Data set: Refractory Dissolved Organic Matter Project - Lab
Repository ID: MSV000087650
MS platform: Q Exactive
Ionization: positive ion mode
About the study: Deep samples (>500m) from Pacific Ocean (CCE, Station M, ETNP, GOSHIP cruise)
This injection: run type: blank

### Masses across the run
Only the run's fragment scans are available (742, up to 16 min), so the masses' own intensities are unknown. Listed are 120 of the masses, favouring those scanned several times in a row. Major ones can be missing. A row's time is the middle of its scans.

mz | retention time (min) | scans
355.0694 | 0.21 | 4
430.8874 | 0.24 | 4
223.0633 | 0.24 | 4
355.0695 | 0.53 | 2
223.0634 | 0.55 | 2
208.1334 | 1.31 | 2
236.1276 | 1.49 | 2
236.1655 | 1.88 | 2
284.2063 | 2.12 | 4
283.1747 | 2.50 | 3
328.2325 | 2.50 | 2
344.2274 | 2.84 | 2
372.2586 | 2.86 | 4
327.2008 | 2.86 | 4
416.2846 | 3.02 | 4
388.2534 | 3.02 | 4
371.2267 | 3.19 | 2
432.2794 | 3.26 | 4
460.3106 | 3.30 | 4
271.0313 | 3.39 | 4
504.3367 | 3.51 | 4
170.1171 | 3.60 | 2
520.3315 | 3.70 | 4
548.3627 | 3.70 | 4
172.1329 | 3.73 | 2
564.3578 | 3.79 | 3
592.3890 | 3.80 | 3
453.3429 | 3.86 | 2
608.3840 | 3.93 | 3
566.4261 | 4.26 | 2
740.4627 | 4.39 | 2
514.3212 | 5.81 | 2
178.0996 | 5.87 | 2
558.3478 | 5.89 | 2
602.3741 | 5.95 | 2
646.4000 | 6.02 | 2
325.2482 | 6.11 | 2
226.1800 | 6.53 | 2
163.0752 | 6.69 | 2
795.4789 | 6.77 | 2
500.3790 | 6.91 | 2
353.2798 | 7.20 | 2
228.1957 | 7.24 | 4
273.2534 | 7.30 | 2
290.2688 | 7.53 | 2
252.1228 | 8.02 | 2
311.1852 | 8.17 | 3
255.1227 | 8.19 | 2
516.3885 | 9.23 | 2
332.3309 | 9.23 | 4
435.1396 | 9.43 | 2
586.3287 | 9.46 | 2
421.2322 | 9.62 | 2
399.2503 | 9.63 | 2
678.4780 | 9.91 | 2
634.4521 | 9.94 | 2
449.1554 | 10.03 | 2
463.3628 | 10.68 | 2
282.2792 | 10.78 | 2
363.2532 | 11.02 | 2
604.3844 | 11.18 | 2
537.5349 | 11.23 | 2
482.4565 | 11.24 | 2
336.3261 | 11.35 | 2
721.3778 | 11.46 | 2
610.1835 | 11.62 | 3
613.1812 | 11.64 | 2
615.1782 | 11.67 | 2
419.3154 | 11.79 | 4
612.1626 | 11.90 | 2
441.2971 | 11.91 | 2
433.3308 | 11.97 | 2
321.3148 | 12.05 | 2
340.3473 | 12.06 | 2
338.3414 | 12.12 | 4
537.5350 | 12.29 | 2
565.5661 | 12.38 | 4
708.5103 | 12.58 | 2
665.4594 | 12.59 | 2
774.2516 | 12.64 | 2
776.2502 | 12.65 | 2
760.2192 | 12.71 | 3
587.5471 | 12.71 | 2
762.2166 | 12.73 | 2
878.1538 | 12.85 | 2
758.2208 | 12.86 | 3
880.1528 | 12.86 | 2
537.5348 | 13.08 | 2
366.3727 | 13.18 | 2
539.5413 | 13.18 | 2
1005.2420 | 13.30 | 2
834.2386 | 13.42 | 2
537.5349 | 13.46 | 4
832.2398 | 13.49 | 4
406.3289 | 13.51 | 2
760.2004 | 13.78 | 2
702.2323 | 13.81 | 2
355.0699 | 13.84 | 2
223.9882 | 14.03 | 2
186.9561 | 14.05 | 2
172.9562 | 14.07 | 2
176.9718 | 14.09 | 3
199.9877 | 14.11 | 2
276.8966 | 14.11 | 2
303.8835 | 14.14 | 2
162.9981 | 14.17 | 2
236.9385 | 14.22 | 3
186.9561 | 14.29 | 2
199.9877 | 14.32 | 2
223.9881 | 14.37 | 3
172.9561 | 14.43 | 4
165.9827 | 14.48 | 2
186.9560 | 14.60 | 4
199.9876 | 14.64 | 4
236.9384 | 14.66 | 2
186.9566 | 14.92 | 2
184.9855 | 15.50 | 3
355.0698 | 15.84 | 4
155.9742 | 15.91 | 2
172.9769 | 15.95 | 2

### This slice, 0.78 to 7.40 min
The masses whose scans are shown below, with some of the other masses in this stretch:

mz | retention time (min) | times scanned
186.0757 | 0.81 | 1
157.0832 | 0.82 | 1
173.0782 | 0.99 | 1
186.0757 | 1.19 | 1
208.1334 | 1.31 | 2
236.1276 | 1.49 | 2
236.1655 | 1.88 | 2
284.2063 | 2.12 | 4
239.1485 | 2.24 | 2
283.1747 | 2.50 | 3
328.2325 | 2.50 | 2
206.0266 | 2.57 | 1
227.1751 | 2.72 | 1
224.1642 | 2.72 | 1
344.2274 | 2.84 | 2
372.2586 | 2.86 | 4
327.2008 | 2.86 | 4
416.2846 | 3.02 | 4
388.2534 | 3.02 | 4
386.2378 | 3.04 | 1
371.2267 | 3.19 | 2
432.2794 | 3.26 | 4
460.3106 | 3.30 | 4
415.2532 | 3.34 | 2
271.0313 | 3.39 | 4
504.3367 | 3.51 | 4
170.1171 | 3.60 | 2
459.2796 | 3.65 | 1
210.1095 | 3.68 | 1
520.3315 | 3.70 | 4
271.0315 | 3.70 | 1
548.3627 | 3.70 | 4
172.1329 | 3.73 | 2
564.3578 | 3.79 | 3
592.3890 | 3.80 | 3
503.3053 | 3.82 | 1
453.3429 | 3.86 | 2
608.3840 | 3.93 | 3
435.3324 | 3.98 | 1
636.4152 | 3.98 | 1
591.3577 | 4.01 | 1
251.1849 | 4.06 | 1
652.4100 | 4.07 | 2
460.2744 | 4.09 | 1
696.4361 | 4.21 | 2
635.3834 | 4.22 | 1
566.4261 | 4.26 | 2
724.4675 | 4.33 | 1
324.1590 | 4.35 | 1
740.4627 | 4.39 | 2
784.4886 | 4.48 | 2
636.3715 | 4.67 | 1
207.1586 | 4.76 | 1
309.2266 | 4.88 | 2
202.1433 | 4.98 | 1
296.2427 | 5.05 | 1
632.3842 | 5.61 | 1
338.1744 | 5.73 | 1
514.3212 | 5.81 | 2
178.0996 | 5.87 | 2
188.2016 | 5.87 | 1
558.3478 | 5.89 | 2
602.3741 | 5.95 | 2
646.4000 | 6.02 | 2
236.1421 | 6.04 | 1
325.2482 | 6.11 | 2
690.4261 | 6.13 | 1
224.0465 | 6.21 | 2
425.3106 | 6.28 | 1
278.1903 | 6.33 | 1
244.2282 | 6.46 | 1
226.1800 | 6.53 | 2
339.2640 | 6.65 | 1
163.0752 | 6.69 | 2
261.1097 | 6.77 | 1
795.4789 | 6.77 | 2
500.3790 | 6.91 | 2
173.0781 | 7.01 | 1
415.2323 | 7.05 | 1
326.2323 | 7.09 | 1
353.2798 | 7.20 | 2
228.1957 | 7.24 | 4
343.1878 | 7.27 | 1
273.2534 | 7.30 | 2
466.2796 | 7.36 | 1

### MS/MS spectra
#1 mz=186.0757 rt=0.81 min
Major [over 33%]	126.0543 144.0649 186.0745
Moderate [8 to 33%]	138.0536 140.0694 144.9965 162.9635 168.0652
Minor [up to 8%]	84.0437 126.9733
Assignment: The ion is C8H12NO4+. (p = 1.00)

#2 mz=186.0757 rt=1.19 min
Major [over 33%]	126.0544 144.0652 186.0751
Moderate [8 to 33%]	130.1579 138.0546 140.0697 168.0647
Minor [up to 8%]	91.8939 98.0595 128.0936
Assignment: The ion is C8H12NO4+. (p = 1.00)

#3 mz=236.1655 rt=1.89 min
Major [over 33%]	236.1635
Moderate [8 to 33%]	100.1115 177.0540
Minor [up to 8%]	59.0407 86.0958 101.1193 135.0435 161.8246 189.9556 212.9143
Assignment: Small ions: 100.1115 C6H14N+, 86.0958 C5H12N+. Possible markers: 86.0958 (leucine or isoleucine immonium). No confident formula. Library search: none.

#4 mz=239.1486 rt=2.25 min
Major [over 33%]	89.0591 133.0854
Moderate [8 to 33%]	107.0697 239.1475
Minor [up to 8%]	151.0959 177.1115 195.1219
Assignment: The ion is C10H23O6+. Possibly formed in the source. (p = 1.00)

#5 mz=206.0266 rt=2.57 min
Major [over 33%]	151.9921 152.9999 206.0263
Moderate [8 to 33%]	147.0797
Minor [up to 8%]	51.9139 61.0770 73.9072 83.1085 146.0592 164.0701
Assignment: Tentative formulas, best first: C10H8NO2S+, score 0.97. If right, neutral C10H7NO2S, [M+H]+. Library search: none.

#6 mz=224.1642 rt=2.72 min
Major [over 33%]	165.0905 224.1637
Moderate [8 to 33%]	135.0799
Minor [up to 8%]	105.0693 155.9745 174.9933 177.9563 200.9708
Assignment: Mass differences fit C3H9N to 165.0905. Best ion formula, uncertain: C13H22NO2+. Another ion of the same compound would help confirm this. (p = 0.79)

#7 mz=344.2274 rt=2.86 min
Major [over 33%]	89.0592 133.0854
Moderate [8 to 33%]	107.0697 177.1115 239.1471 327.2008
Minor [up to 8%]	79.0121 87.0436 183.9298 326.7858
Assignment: heptaethylene glycol, OCCOCCOCCOCCOCCOCCOCCO; C14H30O8, [M+NH4]+. No standard was run. (p = 0.93).
Structure candidates for C14H30O8 [M+NH4]+, most likely first: heptaethylene glycol, OCCOCCOCCOCCOCCOCCOCCO 93% | none of these 7%

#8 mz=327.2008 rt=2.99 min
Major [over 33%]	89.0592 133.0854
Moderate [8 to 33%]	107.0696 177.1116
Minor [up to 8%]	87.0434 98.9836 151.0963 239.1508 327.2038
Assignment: Appears at about the same time as scan 7, and together they fit one molecule, C14H30O8, as [M+NH4]+ there and [M+H]+ here. That would make the ion C14H31O8+.

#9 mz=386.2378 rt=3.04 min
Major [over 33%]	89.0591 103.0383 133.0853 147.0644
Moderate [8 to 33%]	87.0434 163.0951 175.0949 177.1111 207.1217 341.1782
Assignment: C16H36NO9+; most likely C16H32O9 as [M+NH4]+. No structure assigned. (p = 0.95).
Structure candidates for C16H32O9 [M+NH4]+, most likely first: CCOC(=O)COCCOCCOCCOCCOCCOCCO 47% | COC(=O)CCOCCOCCOCCOCCOCCOCCO 4% | OCCOCCOCCOC=COCCOCCOCCOCCO (in silico) 3% | none of these 46%

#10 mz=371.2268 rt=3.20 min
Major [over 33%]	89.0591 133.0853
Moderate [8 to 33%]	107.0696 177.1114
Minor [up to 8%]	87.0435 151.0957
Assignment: Octaethylene glycol, OCCOCCOCCOCCOCCOCCOCCOCCO; C16H34O9, [M+H]+. No standard was run. (p = 0.92). Likely class: Organooxygen compounds.
Structure candidates for C16H34O9 [M+H]+, most likely first: Octaethylene glycol, OCCOCCOCCOCCOCCOCCOCCOCCO 92% | none of these 8%

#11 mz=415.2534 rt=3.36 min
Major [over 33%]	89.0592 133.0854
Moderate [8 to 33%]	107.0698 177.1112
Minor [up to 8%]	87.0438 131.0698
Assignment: Nonaethylene glycol, OCCOCCOCCOCCOCCOCCOCCOCCOCCO; C18H38O10, [M+H]+. No standard was run. (p = 0.92).
Structure candidates for C18H38O10 [M+H]+, most likely first: Nonaethylene glycol, OCCOCCOCCOCCOCCOCCOCCOCCOCCO 92% | none of these 8%

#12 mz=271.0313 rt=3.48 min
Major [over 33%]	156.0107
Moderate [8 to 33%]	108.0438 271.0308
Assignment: sulfamethizole, Cc1nnc(NS(=O)(=O)c2ccc(N)cc2)s1; C9H10N4O2S2, [M+H]+. No standard was run. (p = 0.93).
Structure candidates for C9H10N4O2S2 [M+H]+, most likely first: sulfamethizole, Cc1nnc(NS(=O)(=O)c2ccc(N)cc2)s1 93% | none of these 7%

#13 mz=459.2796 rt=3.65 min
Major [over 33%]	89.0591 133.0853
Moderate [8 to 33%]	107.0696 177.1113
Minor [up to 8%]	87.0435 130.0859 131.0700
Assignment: decaethylene glycol, OCCOCCOCCOCCOCCOCCOCCOCCOCCOCCO; C20H42O11, [M+H]+. No standard was run. (p = 0.92).
Structure candidates for C20H42O11 [M+H]+, most likely first: decaethylene glycol, OCCOCCOCCOCCOCCOCCOCCOCCOCCOCCO 92% | none of these 8%

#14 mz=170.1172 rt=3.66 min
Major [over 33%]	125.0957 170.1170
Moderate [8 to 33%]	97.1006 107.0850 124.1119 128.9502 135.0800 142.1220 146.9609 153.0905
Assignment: The ion is C9H16NO2+. (p = 1.00).
Structure candidates for C9H17NO3 [M+H-H2O]+, most likely first: 9-amino-9-oxononanoic acid, NC(=O)CCCCCCCC(=O)O 10% | none of these 90%

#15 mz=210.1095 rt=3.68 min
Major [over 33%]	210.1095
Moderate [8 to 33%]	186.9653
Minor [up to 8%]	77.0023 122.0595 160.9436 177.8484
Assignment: Best ion formula, uncertain: C9H17NNaO3+. Another ion of the same compound would help confirm this.

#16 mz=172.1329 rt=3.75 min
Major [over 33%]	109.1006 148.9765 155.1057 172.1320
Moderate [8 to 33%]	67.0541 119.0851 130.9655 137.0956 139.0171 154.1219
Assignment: Mass differences fit NH3 to 155.1057, H2O to 154.1219. The ion is C9H18NO2+. This scan alone may not settle the call. (p = 0.98)

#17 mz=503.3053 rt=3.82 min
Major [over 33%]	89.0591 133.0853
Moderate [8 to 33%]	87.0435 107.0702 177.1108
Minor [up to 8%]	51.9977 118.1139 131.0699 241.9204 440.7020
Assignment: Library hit: undecaethylene glycol; C22H46O12; [M+H]+; C(CO)OCCOCCOCCOCCOCCOCCOCCOCCOCCOCCO.

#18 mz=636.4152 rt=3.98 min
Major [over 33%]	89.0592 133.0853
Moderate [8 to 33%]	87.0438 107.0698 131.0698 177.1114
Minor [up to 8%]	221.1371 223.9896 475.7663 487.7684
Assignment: C28H62NO14+; most likely C28H58O14 as [M+NH4]+. No structure assigned. (p = 0.91).
Structure candidates for C28H58O14 [M+NH4]+, most likely first: CCOCCOCCOCCOCCOCCOCCOCCOCCOCCOCCOCCOCCOCCO 19% | OCCOCCOCCOCCOCCOCCOCCCCOCCOCCOCCOCCOCCOCCO (in silico) 13% | none of these 68%

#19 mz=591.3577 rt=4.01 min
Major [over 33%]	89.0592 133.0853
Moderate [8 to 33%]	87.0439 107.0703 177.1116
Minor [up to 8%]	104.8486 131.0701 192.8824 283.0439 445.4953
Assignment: [M+H]+ of C26H54O14. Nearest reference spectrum HO-PEG13-OH, OCCOCCOCCOCCOCCOCCOCCOCCOCCOCCOCCOCCOCCO; the fit is partial, so an isomer is as likely.

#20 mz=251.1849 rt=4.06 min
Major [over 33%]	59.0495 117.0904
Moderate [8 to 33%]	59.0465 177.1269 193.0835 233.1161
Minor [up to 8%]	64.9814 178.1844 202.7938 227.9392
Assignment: C12H27O5+; most likely C12H26O5 as [M+H]+. No structure assigned. (p = 0.94).
Structure candidates for C12H26O5 [M+H]+, most likely first: Tetrapropylene glycol, CC(O)COC(C)COC(C)COC(C)CO 46% | CC(O)COC(C)COCC(C)OCC(C)O 9% | CC(O)COCC(C)OC(C)COCC(C)O 5% | none of these 40%

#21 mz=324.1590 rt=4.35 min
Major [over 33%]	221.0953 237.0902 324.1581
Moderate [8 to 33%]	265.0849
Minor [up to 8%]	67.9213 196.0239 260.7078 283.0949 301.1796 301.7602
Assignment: The ion is C20H22NO3+. (p = 0.99)

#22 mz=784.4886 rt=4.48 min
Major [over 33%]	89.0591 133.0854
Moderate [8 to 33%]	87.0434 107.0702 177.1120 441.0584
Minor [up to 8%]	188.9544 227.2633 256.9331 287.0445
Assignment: [M+NH4]+ of C34H70O18, probably HO-PEG17-OH, OCCOCCOCCOCCOCCOCCOCCOCCOCCOCCOCCOCCOCCOCCOCCOCCOCCO. (p = 0.84).
Structure candidates for C34H70O18 [M+NH4]+, most likely first: HO-PEG17-OH, OCCOCCOCCOCCOCCOCCOCCOCCOCCOCCOCCOCCOCCOCCOCCOCCOCCO 84% | none of these 16%

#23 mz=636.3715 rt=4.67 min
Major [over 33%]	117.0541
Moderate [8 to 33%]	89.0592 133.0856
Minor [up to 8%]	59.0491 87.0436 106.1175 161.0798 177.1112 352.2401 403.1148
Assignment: Small ions: 133.0856 C6H13O3+, 117.0541 C5H9O3+, 89.0592 C4H9O2+, 87.0436 C4H7O2+. Possible markers: 133.0856 (polyethylene glycol unit), 89.0592 (polyethylene glycol unit). No confident formula. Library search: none.

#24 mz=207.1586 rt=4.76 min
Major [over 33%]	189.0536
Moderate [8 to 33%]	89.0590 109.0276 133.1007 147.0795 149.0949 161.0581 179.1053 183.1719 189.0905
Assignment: The ion is C10H23O4+. This scan alone may not settle the call.

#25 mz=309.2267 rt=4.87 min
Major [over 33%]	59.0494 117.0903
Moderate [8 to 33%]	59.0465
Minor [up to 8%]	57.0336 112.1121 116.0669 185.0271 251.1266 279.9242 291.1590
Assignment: C15H33O6+; most likely C15H32O6 as [M+H]+. No structure assigned. (p = 0.97)

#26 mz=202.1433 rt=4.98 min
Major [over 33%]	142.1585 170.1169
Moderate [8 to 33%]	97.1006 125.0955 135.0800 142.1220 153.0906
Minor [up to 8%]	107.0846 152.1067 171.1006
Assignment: The ion is C10H20NO3+. (p = 1.00).
Structure candidates for C10H19NO3 [M+H]+, most likely first: methyl 9-amino-9-oxononanoate, COC(=O)CCCCCCCC(N)=O 43% | none of these 57%

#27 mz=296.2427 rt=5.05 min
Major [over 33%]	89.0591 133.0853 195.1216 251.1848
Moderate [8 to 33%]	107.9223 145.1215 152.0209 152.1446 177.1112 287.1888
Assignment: Mass differences fit C2H7N to 251.1848. Small ions: 89.0591 C4H9O2+. Possible markers: 89.0591 (polyethylene glycol unit). No confident formula. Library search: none.

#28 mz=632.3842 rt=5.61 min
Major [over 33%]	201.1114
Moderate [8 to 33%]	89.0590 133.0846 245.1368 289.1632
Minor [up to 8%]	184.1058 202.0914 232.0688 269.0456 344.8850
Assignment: C28H58NO14+; most likely C28H54O14 as [M+NH4]+. No structure assigned. (p = 0.90).
Structure candidates for C28H54O14 [M+NH4]+, most likely first: O=C(O)CCCCCCC(=O)OCCOCCOCCOCCOCCOCCOCCOCCOCCOCCO (in silico) 17% | C=C(C)C(=O)OCCOCCOCCOCCOCCOCCOCCOCCOCCOCCOCCOCCO 8% | none of these 75%

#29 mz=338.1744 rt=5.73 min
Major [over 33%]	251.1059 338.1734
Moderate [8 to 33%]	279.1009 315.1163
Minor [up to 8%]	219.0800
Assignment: Best ion formula, uncertain: C21H24NO3+. (p = 0.82)

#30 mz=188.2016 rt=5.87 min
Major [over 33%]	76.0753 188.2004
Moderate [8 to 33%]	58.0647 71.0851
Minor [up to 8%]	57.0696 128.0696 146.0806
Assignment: C11H26NO+; most likely C11H25NO as [M+H]+. No structure assigned. (p = 0.98) Likely class: Organonitrogen compounds.

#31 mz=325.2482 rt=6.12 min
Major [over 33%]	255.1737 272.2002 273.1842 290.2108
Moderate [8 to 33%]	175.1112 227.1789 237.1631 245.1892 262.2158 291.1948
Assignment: Mass differences fit H2O + NH3 to 290.2108. Best ion formula, uncertain: C18H33N2O3+. Another ion of the same compound would help confirm this. Some main peaks are unassigned, so the spectrum may be mixed.

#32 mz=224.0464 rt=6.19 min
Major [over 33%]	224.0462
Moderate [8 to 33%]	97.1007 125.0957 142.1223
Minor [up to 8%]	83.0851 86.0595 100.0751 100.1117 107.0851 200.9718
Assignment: Small ions: 107.0851 C8H11+, 86.0595 C4H8NO+. No confident formula. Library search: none.

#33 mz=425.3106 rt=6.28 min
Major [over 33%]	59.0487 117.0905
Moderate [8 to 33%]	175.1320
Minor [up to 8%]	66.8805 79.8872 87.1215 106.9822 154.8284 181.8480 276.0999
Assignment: [M+H]+ of C21H44O8; probably PPG (7), CC(O)COC(C)COC(C)COC(C)COC(C)COC(C)COC(C)CO or a near isomer. (p = 0.71). Likely class: Organooxygen compounds.
Structure candidates for C21H44O8 [M+H]+, most likely first: PPG (7), CC(O)COC(C)COC(C)COC(C)COC(C)COC(C)COC(C)CO 47% | OCCCOCCCOCCCOCCCOCCCOCCCOCCCO 9% | CC(O)COCC(C)OCC(C)OCC(C)OCC(C)OCC(C)OCC(C)O 4% | none of these 40%

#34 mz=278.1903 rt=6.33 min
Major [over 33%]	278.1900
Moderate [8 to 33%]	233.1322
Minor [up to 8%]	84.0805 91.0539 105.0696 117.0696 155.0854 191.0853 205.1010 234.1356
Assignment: [M+H]+ of Amitriptyline (C20H23N); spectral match. CN(C)CCC=C1c2ccccc2CCc2ccccc21

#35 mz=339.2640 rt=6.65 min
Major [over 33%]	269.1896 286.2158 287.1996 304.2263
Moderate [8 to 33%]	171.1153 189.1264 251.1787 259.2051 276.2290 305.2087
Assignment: Mass differences fit H2O + NH3 to 304.2263. Best ion formula, uncertain: C19H35N2O3+. Some main peaks are unassigned, so the spectrum may be mixed.

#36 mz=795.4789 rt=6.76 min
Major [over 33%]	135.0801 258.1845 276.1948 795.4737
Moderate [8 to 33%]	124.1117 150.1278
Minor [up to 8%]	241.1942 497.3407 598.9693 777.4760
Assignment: Small ions: 150.1278 C10H16N+, 135.0801 C9H11O+, 124.1117 C8H14N+. No confident formula. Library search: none.

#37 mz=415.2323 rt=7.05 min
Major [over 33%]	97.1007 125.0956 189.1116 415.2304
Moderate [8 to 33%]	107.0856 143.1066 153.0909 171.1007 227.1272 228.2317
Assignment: The ion is C21H35O8+. (p = 0.96)

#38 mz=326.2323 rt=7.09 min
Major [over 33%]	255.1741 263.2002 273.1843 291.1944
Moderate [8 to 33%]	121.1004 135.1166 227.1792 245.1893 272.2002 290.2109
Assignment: The ion is C18H32NO4+. (p = 0.99)

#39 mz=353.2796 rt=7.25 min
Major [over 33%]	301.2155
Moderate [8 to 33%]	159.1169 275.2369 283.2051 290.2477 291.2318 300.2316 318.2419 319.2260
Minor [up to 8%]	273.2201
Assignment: Mass differences fit H2O + NH3 to 318.2419. Best ion formula, uncertain: C20H37N2O3+. Another ion of the same compound would help confirm this. Some main peaks are unassigned, so the spectrum may be mixed.

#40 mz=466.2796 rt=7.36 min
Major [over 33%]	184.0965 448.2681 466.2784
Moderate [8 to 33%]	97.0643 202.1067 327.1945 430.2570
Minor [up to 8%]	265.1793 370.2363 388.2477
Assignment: The ion is C25H40NO7+. (p = 0.94)

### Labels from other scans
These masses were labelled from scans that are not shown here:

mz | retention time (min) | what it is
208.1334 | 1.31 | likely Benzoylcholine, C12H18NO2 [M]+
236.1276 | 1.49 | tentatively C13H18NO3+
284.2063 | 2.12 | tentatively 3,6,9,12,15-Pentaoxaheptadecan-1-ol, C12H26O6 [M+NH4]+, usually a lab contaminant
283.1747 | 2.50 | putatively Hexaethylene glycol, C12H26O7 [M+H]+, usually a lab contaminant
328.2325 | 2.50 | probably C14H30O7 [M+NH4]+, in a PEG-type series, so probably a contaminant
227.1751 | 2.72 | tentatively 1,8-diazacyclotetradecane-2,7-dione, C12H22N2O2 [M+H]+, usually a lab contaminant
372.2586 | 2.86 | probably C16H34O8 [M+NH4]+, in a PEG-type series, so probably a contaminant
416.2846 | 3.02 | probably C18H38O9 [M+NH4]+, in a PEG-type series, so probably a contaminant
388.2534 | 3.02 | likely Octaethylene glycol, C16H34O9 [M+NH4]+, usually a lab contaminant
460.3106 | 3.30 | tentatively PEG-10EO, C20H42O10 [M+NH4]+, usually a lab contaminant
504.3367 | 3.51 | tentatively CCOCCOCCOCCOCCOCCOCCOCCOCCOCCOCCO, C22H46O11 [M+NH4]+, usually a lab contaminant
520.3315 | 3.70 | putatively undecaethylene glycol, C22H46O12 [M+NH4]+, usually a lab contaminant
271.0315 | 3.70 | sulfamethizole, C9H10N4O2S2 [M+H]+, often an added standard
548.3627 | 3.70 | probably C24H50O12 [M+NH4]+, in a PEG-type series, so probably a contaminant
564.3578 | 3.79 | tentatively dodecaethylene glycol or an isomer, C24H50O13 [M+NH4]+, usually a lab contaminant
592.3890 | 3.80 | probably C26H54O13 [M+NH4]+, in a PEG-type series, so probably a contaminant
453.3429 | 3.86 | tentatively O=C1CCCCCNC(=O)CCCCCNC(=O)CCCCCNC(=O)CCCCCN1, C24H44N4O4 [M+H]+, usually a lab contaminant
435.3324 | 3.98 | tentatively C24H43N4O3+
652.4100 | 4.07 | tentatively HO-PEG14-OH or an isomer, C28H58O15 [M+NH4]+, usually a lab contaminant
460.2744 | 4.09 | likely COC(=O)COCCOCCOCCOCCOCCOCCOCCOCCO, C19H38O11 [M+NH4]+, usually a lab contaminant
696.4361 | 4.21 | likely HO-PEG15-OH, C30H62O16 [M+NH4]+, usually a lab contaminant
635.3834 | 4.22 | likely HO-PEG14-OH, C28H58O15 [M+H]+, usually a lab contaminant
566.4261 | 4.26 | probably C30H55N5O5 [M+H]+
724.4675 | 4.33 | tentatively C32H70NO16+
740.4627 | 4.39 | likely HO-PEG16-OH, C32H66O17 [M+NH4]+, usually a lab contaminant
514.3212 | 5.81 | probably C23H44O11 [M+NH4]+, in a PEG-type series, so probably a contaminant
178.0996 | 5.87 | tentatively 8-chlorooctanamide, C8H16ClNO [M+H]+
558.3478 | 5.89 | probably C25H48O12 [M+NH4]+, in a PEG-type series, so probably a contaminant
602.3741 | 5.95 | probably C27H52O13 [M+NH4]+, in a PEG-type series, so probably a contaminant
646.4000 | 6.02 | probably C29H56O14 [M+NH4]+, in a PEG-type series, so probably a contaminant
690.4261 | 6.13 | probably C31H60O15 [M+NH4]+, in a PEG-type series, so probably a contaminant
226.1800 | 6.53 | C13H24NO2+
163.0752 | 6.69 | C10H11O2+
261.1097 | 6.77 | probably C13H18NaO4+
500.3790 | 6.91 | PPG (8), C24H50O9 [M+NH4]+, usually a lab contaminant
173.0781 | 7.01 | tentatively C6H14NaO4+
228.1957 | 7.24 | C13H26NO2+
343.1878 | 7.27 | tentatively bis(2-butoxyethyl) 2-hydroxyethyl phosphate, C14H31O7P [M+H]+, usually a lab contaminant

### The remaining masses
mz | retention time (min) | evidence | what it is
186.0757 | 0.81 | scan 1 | C8H12NO4+
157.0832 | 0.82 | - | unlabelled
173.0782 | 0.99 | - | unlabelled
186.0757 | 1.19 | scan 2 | C8H12NO4+
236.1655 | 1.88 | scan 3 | unlabelled
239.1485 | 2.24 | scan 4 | C10H23O6+, in a PEG-type series, so probably a contaminant
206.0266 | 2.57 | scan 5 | unlabelled
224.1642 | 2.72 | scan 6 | tentatively C13H22NO2+
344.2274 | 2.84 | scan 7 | heptaethylene glycol, C14H30O8 [M+NH4]+, usually a lab contaminant
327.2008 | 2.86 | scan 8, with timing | probably [M+H]+ of the molecule that gives 344.2274 (heptaethylene glycol), usually a lab contaminant
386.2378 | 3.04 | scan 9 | probably C16H32O9 [M+NH4]+
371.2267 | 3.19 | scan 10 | Octaethylene glycol, C16H34O9 [M+H]+, usually a lab contaminant
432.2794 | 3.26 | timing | probably [M+NH4]+ of the molecule that gives 415.2532 (Nonaethylene glycol), usually a lab contaminant
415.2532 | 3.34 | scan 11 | Nonaethylene glycol, C18H38O10 [M+H]+, usually a lab contaminant
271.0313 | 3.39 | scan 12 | sulfamethizole, C9H10N4O2S2 [M+H]+, often an added standard
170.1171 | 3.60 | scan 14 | C9H16NO2+
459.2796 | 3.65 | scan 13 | decaethylene glycol, C20H42O11 [M+H]+, usually a lab contaminant
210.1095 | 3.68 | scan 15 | tentatively C9H17NNaO3+
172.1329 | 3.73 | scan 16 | probably C9H18NO2+
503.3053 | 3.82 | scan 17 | putatively undecaethylene glycol, C22H46O12 [M+H]+, usually a lab contaminant
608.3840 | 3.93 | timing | probably [M+NH4]+ of the molecule that gives 591.3577 (tentatively HO-PEG13-OH or an isomer), usually a lab contaminant
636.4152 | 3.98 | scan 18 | probably C28H58O14 [M+NH4]+, in a PEG-type series, so probably a contaminant
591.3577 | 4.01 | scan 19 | tentatively HO-PEG13-OH or an isomer, C26H54O14 [M+H]+, usually a lab contaminant
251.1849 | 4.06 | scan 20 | probably C12H26O5 [M+H]+
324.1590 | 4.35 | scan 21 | C20H22NO3+
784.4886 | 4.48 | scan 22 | likely HO-PEG17-OH, C34H70O18 [M+NH4]+, usually a lab contaminant
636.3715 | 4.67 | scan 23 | unlabelled
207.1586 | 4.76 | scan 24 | probably C10H23O4+
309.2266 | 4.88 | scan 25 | probably C15H32O6 [M+H]+
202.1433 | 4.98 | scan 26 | C10H20NO3+
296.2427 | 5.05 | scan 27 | unlabelled
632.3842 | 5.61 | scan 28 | probably C28H54O14 [M+NH4]+
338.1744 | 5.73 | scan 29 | tentatively C21H24NO3+
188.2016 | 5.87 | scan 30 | probably C11H25NO [M+H]+
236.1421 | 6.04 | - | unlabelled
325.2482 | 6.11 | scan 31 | tentatively C18H33N2O3+ (the spectrum may be mixed)
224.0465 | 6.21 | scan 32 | unlabelled
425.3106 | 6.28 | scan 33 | likely PPG (7) or an isomer, C21H44O8 [M+H]+, usually a lab contaminant
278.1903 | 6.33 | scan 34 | putatively Amitriptyline, C20H23N [M+H]+
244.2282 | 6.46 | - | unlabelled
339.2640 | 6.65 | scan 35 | tentatively C19H35N2O3+ (the spectrum may be mixed)
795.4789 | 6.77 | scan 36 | unlabelled
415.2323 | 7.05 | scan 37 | C21H35O8+
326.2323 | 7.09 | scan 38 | C18H32NO4+
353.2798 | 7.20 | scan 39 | tentatively C20H37N2O3+ (the spectrum may be mixed)
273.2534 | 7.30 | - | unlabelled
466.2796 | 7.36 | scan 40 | C25H40NO7+

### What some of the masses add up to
- At 2.84 min, 2 masses probably come from one molecule, heptaethylene glycol (C14H30O8), usually a lab contaminant: 344.2274 [M+NH4]+ and 327.2008 [M+H]+.
- At 3.34 min, 2 masses probably come from one molecule, Nonaethylene glycol (C18H38O10), usually a lab contaminant: 415.2532 [M+H]+ and 432.2794 [M+NH4]+.
- At 4.01 min, 2 masses probably come from one molecule, tentatively HO-PEG13-OH or an isomer (C26H54O14), usually a lab contaminant: 591.3577 [M+H]+ and 608.3840 [M+NH4]+.